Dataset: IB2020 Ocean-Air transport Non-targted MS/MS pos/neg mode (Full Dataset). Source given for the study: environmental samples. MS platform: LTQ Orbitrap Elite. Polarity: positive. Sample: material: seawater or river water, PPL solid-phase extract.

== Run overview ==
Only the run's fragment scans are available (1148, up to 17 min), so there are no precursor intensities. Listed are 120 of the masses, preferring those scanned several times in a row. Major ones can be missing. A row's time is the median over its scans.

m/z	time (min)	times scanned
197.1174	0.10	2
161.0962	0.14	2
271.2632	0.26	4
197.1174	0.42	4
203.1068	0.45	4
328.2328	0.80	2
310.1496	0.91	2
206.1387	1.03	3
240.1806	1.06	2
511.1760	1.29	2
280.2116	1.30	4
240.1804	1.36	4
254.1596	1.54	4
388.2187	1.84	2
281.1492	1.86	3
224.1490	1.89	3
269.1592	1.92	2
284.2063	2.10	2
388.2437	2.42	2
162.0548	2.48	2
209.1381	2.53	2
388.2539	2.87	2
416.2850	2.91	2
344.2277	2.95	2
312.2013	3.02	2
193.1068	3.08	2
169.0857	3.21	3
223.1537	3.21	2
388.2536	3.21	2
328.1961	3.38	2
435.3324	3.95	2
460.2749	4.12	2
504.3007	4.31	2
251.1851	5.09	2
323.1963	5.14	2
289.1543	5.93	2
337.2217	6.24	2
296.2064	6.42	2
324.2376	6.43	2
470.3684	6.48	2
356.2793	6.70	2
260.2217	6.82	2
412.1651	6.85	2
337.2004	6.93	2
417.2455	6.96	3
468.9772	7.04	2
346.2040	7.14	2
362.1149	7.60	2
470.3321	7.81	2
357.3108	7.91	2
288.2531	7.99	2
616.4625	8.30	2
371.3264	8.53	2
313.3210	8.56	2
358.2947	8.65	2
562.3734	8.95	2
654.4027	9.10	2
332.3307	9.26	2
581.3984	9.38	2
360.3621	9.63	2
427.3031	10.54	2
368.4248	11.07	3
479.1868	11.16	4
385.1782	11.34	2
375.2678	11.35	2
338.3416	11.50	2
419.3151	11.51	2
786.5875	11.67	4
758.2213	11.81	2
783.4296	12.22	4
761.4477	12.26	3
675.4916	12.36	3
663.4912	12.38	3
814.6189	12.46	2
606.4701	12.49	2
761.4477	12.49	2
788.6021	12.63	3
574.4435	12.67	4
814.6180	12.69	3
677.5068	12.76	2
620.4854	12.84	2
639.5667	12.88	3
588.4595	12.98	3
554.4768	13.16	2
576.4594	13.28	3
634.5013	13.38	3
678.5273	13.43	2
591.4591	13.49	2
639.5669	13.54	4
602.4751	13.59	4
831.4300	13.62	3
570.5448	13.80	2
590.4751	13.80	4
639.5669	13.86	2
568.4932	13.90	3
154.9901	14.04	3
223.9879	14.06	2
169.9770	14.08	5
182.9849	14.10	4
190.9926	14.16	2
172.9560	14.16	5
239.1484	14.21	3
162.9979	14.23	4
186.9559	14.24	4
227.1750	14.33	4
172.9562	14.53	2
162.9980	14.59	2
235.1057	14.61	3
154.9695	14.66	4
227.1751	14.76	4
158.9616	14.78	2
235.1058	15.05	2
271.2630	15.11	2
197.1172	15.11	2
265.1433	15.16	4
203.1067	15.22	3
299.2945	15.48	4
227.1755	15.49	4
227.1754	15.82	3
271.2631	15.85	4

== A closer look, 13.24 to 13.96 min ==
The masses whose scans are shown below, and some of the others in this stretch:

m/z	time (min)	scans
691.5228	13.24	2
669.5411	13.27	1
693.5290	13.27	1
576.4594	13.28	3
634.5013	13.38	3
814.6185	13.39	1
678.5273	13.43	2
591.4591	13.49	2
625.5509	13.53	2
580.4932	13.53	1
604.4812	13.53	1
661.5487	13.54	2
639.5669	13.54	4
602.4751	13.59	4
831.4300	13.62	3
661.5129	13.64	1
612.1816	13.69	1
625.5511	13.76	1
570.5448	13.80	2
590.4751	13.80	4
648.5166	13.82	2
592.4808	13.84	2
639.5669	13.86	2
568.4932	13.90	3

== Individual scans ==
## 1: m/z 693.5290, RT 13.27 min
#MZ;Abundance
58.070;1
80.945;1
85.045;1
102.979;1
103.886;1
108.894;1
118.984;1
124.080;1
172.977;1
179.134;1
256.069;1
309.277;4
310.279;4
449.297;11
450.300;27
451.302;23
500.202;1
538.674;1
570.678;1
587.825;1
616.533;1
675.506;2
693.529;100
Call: C38H72N2NaO7+; most likely C38H72N2O7 as [M+Na]+. No structure assigned. What was isolated is the M+2 isotope of that ion.

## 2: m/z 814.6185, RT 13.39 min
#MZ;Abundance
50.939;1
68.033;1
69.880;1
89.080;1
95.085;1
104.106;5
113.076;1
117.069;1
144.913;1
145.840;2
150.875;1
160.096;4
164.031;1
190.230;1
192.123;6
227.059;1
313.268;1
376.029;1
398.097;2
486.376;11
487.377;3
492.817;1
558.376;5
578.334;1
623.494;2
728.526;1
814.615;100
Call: Low-mass fragments fit 104.106 C5H14NO+, 95.085 C7H11+. Often a marker: 104.106 (choline); isomers are possible. No formula scored well. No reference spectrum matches.

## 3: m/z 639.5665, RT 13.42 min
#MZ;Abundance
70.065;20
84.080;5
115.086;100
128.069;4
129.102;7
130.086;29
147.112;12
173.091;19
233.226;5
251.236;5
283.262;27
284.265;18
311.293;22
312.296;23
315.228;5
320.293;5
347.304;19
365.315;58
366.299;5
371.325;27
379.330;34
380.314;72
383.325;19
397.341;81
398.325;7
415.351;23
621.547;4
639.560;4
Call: Tentatively 5-amino-2-(7-icosanoyloxytridecanoylamino)pentanoic acid, CCCCCCCCCCCCCCCCCCCC(=O)OC(CCCCCC)CCCCCC(=O)NC(CCCN)C(=O)O or a related isomer (C38H74N2O5, [M+H]+).
Peaks:
639.560 C38H75N2O5+ precursor
415.351 C23H47N2O4+
398.325 C23H44NO4+
397.341 C23H45N2O3+
383.325 C22H43N2O3+
380.314 C23H42NO3+
379.330 C23H43N2O2+
371.325 C21H43N2O3+
366.299 C22H40NO3+
365.315 C22H41N2O2+
347.304 C22H39N2O+
320.293 C21H38NO+
311.293 C20H39O2+
283.262 C18H35O2+
251.236 C17H31O+
233.226 C17H29+
173.091 C7H13N2O3+
147.112 C6H15N2O2+
130.086 C6H12NO2+
129.102 C6H13N2O+
115.086 C5H11N2O+
84.080 C5H10N+
70.065 C4H8N+

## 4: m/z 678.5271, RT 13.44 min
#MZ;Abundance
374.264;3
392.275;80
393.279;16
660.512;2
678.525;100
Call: C38H73NNaO7+; most likely C38H73NO7 as [M+Na]+. No structure assigned.
Peaks:
678.525 C38H73NNaO7+ precursor
392.275 C21H39NNaO4+

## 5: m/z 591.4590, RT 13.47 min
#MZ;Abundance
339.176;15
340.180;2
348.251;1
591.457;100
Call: Ion formula probably C34H64NaO6+. This scan alone may not settle the call.
Peaks:
591.457 C34H64NaO6+ precursor
339.176 C16H28NaO6+

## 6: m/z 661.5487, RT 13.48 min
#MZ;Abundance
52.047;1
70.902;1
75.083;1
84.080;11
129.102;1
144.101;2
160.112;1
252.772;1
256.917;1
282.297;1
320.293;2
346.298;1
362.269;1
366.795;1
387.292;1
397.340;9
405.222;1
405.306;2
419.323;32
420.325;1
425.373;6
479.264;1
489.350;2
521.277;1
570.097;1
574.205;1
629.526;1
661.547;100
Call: Appears at about the same time as scan 3, and the two masses fit one molecule, C38H74N2O5, as [M+H]+ there and [M+Na]+ here. Tentatively 5-amino-2-(7-icosanoyloxytridecanoylamino)pentanoic acid, CCCCCCCCCCCCCCCCCCCC(=O)OC(CCCCCC)CCCCCC(=O)NC(CCCN)C(=O)O or a related isomer (C38H74N2O5, [M+Na]+). Another ion of the same compound would help confirm this.
Peaks:
661.547 C38H74N2NaO5+ precursor
419.323 C23H44N2NaO3+
405.306 C22H42N2NaO3+
397.340 C23H45N2O3+
320.293 C21H38NO+
144.101 C7H14NO2+
84.080 C5H10N+

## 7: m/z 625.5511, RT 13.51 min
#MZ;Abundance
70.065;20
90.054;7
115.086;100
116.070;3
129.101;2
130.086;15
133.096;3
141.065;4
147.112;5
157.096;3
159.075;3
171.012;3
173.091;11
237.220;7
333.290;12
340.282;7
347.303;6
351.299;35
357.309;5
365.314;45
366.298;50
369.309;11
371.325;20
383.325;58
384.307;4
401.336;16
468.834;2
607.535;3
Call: C37H73N2O5+; most likely C37H72N2O5 as [M+H]+. No structure assigned.
Peaks:
401.336 C22H45N2O4+
383.325 C22H43N2O3+
371.325 C21H43N2O3+
369.309 C21H41N2O3+
366.298 C22H40NO3+
365.314 C22H41N2O2+
357.309 C20H41N2O3+
351.299 C21H39N2O2+
340.282 C20H38NO3+
237.220 C16H29O+
173.091 C7H13N2O3+
147.112 C6H15N2O2+
141.065 C6H9N2O2+
130.086 C6H12NO2+
115.086 C5H11N2O+
90.054 C3H8NO2+
70.065 C4H8N+
Candidates for C37H72N2O5 [M+H]+, with the chance of each:
Ornithine-containing lipid, CC(C)CCCCCCCCCCCC(=O)OC(CCCCCCCCCCCC(C)C)CC(=O)NC(CCCN)C(=O)O (7%)
CCCCCCCCCCCCCCCC(=O)OC(CCCCCCCC)CCCCCCC(=O)NC(CCCN)C(=O)O (4%)
other (89%)

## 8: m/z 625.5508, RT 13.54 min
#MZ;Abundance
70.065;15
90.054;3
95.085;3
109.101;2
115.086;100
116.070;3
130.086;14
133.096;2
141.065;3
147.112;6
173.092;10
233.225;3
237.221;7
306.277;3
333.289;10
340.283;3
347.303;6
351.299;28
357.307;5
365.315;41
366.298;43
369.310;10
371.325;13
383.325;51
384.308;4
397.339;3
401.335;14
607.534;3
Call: C37H73N2O5+; most likely C37H72N2O5 as [M+H]+. No structure assigned.
Peaks:
401.335 C22H45N2O4+
383.325 C22H43N2O3+
371.325 C21H43N2O3+
369.310 C21H41N2O3+
366.298 C22H40NO3+
365.315 C22H41N2O2+
351.299 C21H39N2O2+
333.289 C21H37N2O+
237.221 C16H29O+
173.092 C7H13N2O3+
147.112 C6H15N2O2+
130.086 C6H12NO2+
115.086 C5H11N2O+
70.065 C4H8N+
Candidates for C37H72N2O5 [M+H]+, with the chance of each:
Ornithine-containing lipid, CC(C)CCCCCCCCCCCC(=O)OC(CCCCCCCCCCCC(C)C)CC(=O)NC(CCCN)C(=O)O (14%)
CCCCCCCCCCCCCCCC(=O)OC(CCCCCCCC)CCCCCCC(=O)NC(CCCN)C(=O)O (4%)
other (82%)

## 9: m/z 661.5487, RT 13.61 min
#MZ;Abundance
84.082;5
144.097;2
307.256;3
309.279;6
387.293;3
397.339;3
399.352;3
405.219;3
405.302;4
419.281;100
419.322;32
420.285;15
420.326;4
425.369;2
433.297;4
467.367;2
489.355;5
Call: Appears at about the same time as scan 3, and the two masses fit one molecule, C38H74N2O5, as [M+H]+ there and [M+Na]+ here. That would make the ion C38H74N2NaO5+.

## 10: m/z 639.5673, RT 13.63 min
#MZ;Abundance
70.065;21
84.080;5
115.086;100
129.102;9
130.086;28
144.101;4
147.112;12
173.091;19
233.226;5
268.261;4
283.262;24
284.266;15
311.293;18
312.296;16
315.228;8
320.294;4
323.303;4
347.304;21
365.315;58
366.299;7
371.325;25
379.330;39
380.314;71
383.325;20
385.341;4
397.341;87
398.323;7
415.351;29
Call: Tentatively 5-amino-2-(7-icosanoyloxytridecanoylamino)pentanoic acid, CCCCCCCCCCCCCCCCCCCC(=O)OC(CCCCCC)CCCCCC(=O)NC(CCCN)C(=O)O or a related isomer (C38H74N2O5, [M+H]+).
Peaks:
415.351 C23H47N2O4+
397.341 C23H45N2O3+
385.341 C22H45N2O3+
383.325 C22H43N2O3+
380.314 C23H42NO3+
379.330 C23H43N2O2+
371.325 C21H43N2O3+
366.299 C22H40NO3+
365.315 C22H41N2O2+
347.304 C22H39N2O+
323.303 C20H39N2O+
320.294 C21H38NO+
311.293 C20H39O2+
283.262 C18H35O2+
268.261 C17H34NO+
233.226 C17H29+
173.091 C7H13N2O3+
147.112 C6H15N2O2+
144.101 C7H14NO2+
130.086 C6H12NO2+
129.102 C6H13N2O+
115.086 C5H11N2O+
84.080 C5H10N+
70.065 C4H8N+

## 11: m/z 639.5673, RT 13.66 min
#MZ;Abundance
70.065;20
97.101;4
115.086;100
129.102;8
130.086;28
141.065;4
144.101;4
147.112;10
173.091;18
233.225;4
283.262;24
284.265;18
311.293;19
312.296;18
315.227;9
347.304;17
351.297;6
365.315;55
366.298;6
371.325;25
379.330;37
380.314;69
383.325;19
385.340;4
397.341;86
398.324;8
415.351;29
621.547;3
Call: Tentatively 5-amino-2-(7-icosanoyloxytridecanoylamino)pentanoic acid, CCCCCCCCCCCCCCCCCCCC(=O)OC(CCCCCC)CCCCCC(=O)NC(CCCN)C(=O)O or a related isomer (C38H74N2O5, [M+H]+).
Peaks:
415.351 C23H47N2O4+
398.324 C23H44NO4+
397.341 C23H45N2O3+
385.340 C22H45N2O3+
383.325 C22H43N2O3+
380.314 C23H42NO3+
379.330 C23H43N2O2+
371.325 C21H43N2O3+
365.315 C22H41N2O2+
347.304 C22H39N2O+
315.227 C16H31N2O4+
311.293 C20H39O2+
283.262 C18H35O2+
233.225 C17H29+
173.091 C7H13N2O3+
147.112 C6H15N2O2+
144.101 C7H14NO2+
141.065 C6H9N2O2+
130.086 C6H12NO2+
129.102 C6H13N2O+
115.086 C5H11N2O+
70.065 C4H8N+

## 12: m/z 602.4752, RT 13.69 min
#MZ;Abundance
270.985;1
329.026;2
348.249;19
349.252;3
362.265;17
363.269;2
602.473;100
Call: C35H65NNaO5+; most likely C35H65NO5 as [M+Na]+. No structure assigned. Class: Carboxylic acids and derivatives.
Peaks:
602.473 C35H65NNaO5+ precursor
362.265 C20H37NNaO3+
348.249 C19H35NNaO3+
Candidates for C35H65NO5 [M+Na]+, with the chance of each:
2-[9-[(Z)-hexadec-9-enoyl]oxyheptadecanoylamino]acetic acid, CCCCCCC=CCCCCCCCC(=O)OC(CCCCCCCC)CCCCCCCC(=O)NCC(=O)O (18%)
COC(=O)CNC(=O)CC(CCCCCCCCCCCC(C)C)OC(=O)CCC=CCCCCCCCC(C)C (7%)
CC(C)CCCCCCCCC=CCCC(=O)OC(CCCCCCCCCCCC(C)C)CC(=O)NCC(=O)O (in silico) (4%)
other (71%)

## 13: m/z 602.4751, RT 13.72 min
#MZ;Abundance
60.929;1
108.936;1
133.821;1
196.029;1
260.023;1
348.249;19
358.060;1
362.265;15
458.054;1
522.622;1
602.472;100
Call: Ion formula probably C35H65NNaO5+.
Peaks:
602.472 C35H65NNaO5+ precursor
362.265 C20H37NNaO3+
348.249 C19H35NNaO3+
Candidates for C35H65NO5 [M+Na]+, with the chance of each:
COC(=O)CNC(=O)CC(CCCCCCCCCCCC(C)C)OC(=O)CCC=CCCCCCCCC(C)C (46%)
other (54%)

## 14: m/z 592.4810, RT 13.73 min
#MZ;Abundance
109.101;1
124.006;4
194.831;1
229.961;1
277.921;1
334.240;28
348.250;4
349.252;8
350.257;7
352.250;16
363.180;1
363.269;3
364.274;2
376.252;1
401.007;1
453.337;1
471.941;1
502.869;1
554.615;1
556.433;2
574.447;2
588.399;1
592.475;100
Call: Ion formula probably C34H65NNaO5+. What was isolated is the M+2 isotope of that ion.

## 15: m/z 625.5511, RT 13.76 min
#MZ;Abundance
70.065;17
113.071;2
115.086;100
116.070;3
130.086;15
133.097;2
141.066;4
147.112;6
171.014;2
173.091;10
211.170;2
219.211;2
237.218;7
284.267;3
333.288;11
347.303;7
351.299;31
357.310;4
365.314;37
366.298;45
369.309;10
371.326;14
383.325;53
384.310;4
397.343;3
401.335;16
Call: C37H73N2O5+; most likely C37H72N2O5 as [M+H]+. No structure assigned. Class: Carboxylic acids and derivatives.
Peaks:
401.335 C22H45N2O4+
383.325 C22H43N2O3+
371.326 C21H43N2O3+
369.309 C21H41N2O3+
366.298 C22H40NO3+
365.314 C22H41N2O2+
357.310 C20H41N2O3+
351.299 C21H39N2O2+
333.288 C21H37N2O+
173.091 C7H13N2O3+
147.112 C6H15N2O2+
130.086 C6H12NO2+
115.086 C5H11N2O+
70.065 C4H8N+
Candidates for C37H72N2O5 [M+H]+, with the chance of each:
Ornithine-containing lipid, CC(C)CCCCCCCCCCCC(=O)OC(CCCCCCCCCCCC(C)C)CC(=O)NC(CCCN)C(=O)O (14%)
CCCCCCCCCCCCCCCC(=O)OC(CCCCCCCC)CCCCCCC(=O)NC(CCCN)C(=O)O (4%)
other (82%)

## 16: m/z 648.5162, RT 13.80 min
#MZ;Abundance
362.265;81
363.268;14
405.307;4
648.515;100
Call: Ion formula probably C37H71NNaO6+.
Peaks:
648.515 C37H71NNaO6+ precursor
362.265 C20H37NNaO3+

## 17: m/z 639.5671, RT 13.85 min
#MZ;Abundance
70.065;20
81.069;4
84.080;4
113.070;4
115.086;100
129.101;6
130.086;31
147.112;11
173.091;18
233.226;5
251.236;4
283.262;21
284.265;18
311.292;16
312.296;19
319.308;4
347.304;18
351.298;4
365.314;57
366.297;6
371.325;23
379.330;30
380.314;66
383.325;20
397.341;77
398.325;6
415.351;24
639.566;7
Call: Tentatively 5-amino-2-(7-icosanoyloxytridecanoylamino)pentanoic acid, CCCCCCCCCCCCCCCCCCCC(=O)OC(CCCCCC)CCCCCC(=O)NC(CCCN)C(=O)O or a related isomer (C38H74N2O5, [M+H]+).
Peaks:
639.566 C38H75N2O5+ precursor
415.351 C23H47N2O4+
398.325 C23H44NO4+
397.341 C23H45N2O3+
383.325 C22H43N2O3+
380.314 C23H42NO3+
379.330 C23H43N2O2+
371.325 C21H43N2O3+
365.314 C22H41N2O2+
347.304 C22H39N2O+
311.292 C20H39O2+
283.262 C18H35O2+
233.226 C17H29+
173.091 C7H13N2O3+
147.112 C6H15N2O2+
130.086 C6H12NO2+
129.101 C6H13N2O+
115.086 C5H11N2O+
81.069 C6H9+
70.065 C4H8N+

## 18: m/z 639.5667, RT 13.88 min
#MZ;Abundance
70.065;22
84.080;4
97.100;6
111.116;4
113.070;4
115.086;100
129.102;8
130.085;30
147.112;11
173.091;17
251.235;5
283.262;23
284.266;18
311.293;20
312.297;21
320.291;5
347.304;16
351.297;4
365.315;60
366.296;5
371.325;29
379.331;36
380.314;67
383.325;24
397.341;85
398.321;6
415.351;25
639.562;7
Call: Tentatively 5-amino-2-(7-icosanoyloxytridecanoylamino)pentanoic acid, CCCCCCCCCCCCCCCCCCCC(=O)OC(CCCCCC)CCCCCC(=O)NC(CCCN)C(=O)O or a related isomer (C38H74N2O5, [M+H]+).
Peaks:
639.562 C38H75N2O5+ precursor
415.351 C23H47N2O4+
397.341 C23H45N2O3+
383.325 C22H43N2O3+
380.314 C23H42NO3+
379.331 C23H43N2O2+
371.325 C21H43N2O3+
365.315 C22H41N2O2+
347.304 C22H39N2O+
311.293 C20H39O2+
283.262 C18H35O2+
173.091 C7H13N2O3+
147.112 C6H15N2O2+
130.085 C6H12NO2+
129.102 C6H13N2O+
115.086 C5H11N2O+
111.116 C8H15+
97.100 C7H13+
70.065 C4H8N+

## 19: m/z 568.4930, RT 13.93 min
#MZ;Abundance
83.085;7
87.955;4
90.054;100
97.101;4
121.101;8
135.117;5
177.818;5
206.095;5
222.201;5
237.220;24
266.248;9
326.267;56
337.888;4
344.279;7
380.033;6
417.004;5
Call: C34H66NO5+; most likely C34H65NO5 as [M+H]+. No structure assigned. Class: Carboxylic acids and derivatives.
Peaks:
326.267 C19H36NO3+
237.220 C16H29O+
135.117 C10H15+
121.101 C9H13+
97.101 C7H13+
90.054 C3H8NO2+
83.085 C6H11+
Candidates for C34H65NO5 [M+H]+, with the chance of each:
COC(=O)CNC(=O)CC(CCCCCCCCCCC(C)C)OC(=O)CCCCCCCCCCCC(C)C (in silico) (8%)
CCCCCCCCCCCCCC(CC(=O)NCC(=O)OC)OC(=O)CCCCCCCCCCCC(C)C (in silico) (7%)
other (85%)

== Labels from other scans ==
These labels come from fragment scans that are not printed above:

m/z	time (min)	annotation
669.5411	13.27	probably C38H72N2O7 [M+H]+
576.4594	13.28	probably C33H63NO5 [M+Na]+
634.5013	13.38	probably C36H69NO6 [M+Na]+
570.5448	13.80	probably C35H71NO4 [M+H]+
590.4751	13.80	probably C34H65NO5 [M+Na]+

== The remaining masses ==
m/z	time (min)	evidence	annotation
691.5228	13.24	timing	probably [M+Na]+ of the molecule that gives 669.5411 (C38H72N2O7)
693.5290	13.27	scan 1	perhaps an isotope peak of C38H72N2NaO7+
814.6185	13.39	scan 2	unknown
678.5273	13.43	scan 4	probably C38H73NO7 [M+Na]+
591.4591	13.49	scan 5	tentatively C34H64NaO6+
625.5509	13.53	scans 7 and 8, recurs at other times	probably C37H72N2O5 [M+H]+ (perhaps background, or a peak's tail)
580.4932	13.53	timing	probably [M+H]+ of the molecule that gives 602.4751 (C35H65NO5)
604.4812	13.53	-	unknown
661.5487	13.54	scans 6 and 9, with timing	probably [M+Na]+ of the molecule that gives 639.5669 (C38H74N2O5)
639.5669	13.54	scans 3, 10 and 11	tentatively 5-amino-2-(7-icosanoyloxytridecanoylamino)pentanoic acid or an isomer, C38H74N2O5 [M+H]+
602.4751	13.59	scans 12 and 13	probably C35H65NO5 [M+Na]+
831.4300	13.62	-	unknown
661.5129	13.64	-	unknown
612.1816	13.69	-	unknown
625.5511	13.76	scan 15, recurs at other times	probably C37H72N2O5 [M+H]+ (perhaps background, or a peak's tail)
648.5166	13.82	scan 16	tentatively C37H71NNaO6+
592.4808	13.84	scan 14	perhaps an isotope peak of C34H65NNaO5+
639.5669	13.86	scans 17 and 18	tentatively 5-amino-2-(7-icosanoyloxytridecanoylamino)pentanoic acid or an isomer, C38H74N2O5 [M+H]+
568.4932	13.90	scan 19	probably C34H65NO5 [M+H]+

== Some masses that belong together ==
- At 13.27 min, 2 masses probably come from one molecule, C38H72N2O7: 669.5411 [M+H]+ and 691.5228 [M+Na]+.
- At 13.54 min, 2 masses probably come from one molecule, tentatively 5-amino-2-(7-icosanoyloxytridecanoylamino)pentanoic acid or an isomer (C38H74N2O5): 639.5669 [M+H]+ and 661.5487 [M+Na]+.
- At 13.59 min, 2 masses probably come from one molecule, C35H65NO5: 602.4751 [M+Na]+ and 580.4932 [M+H]+.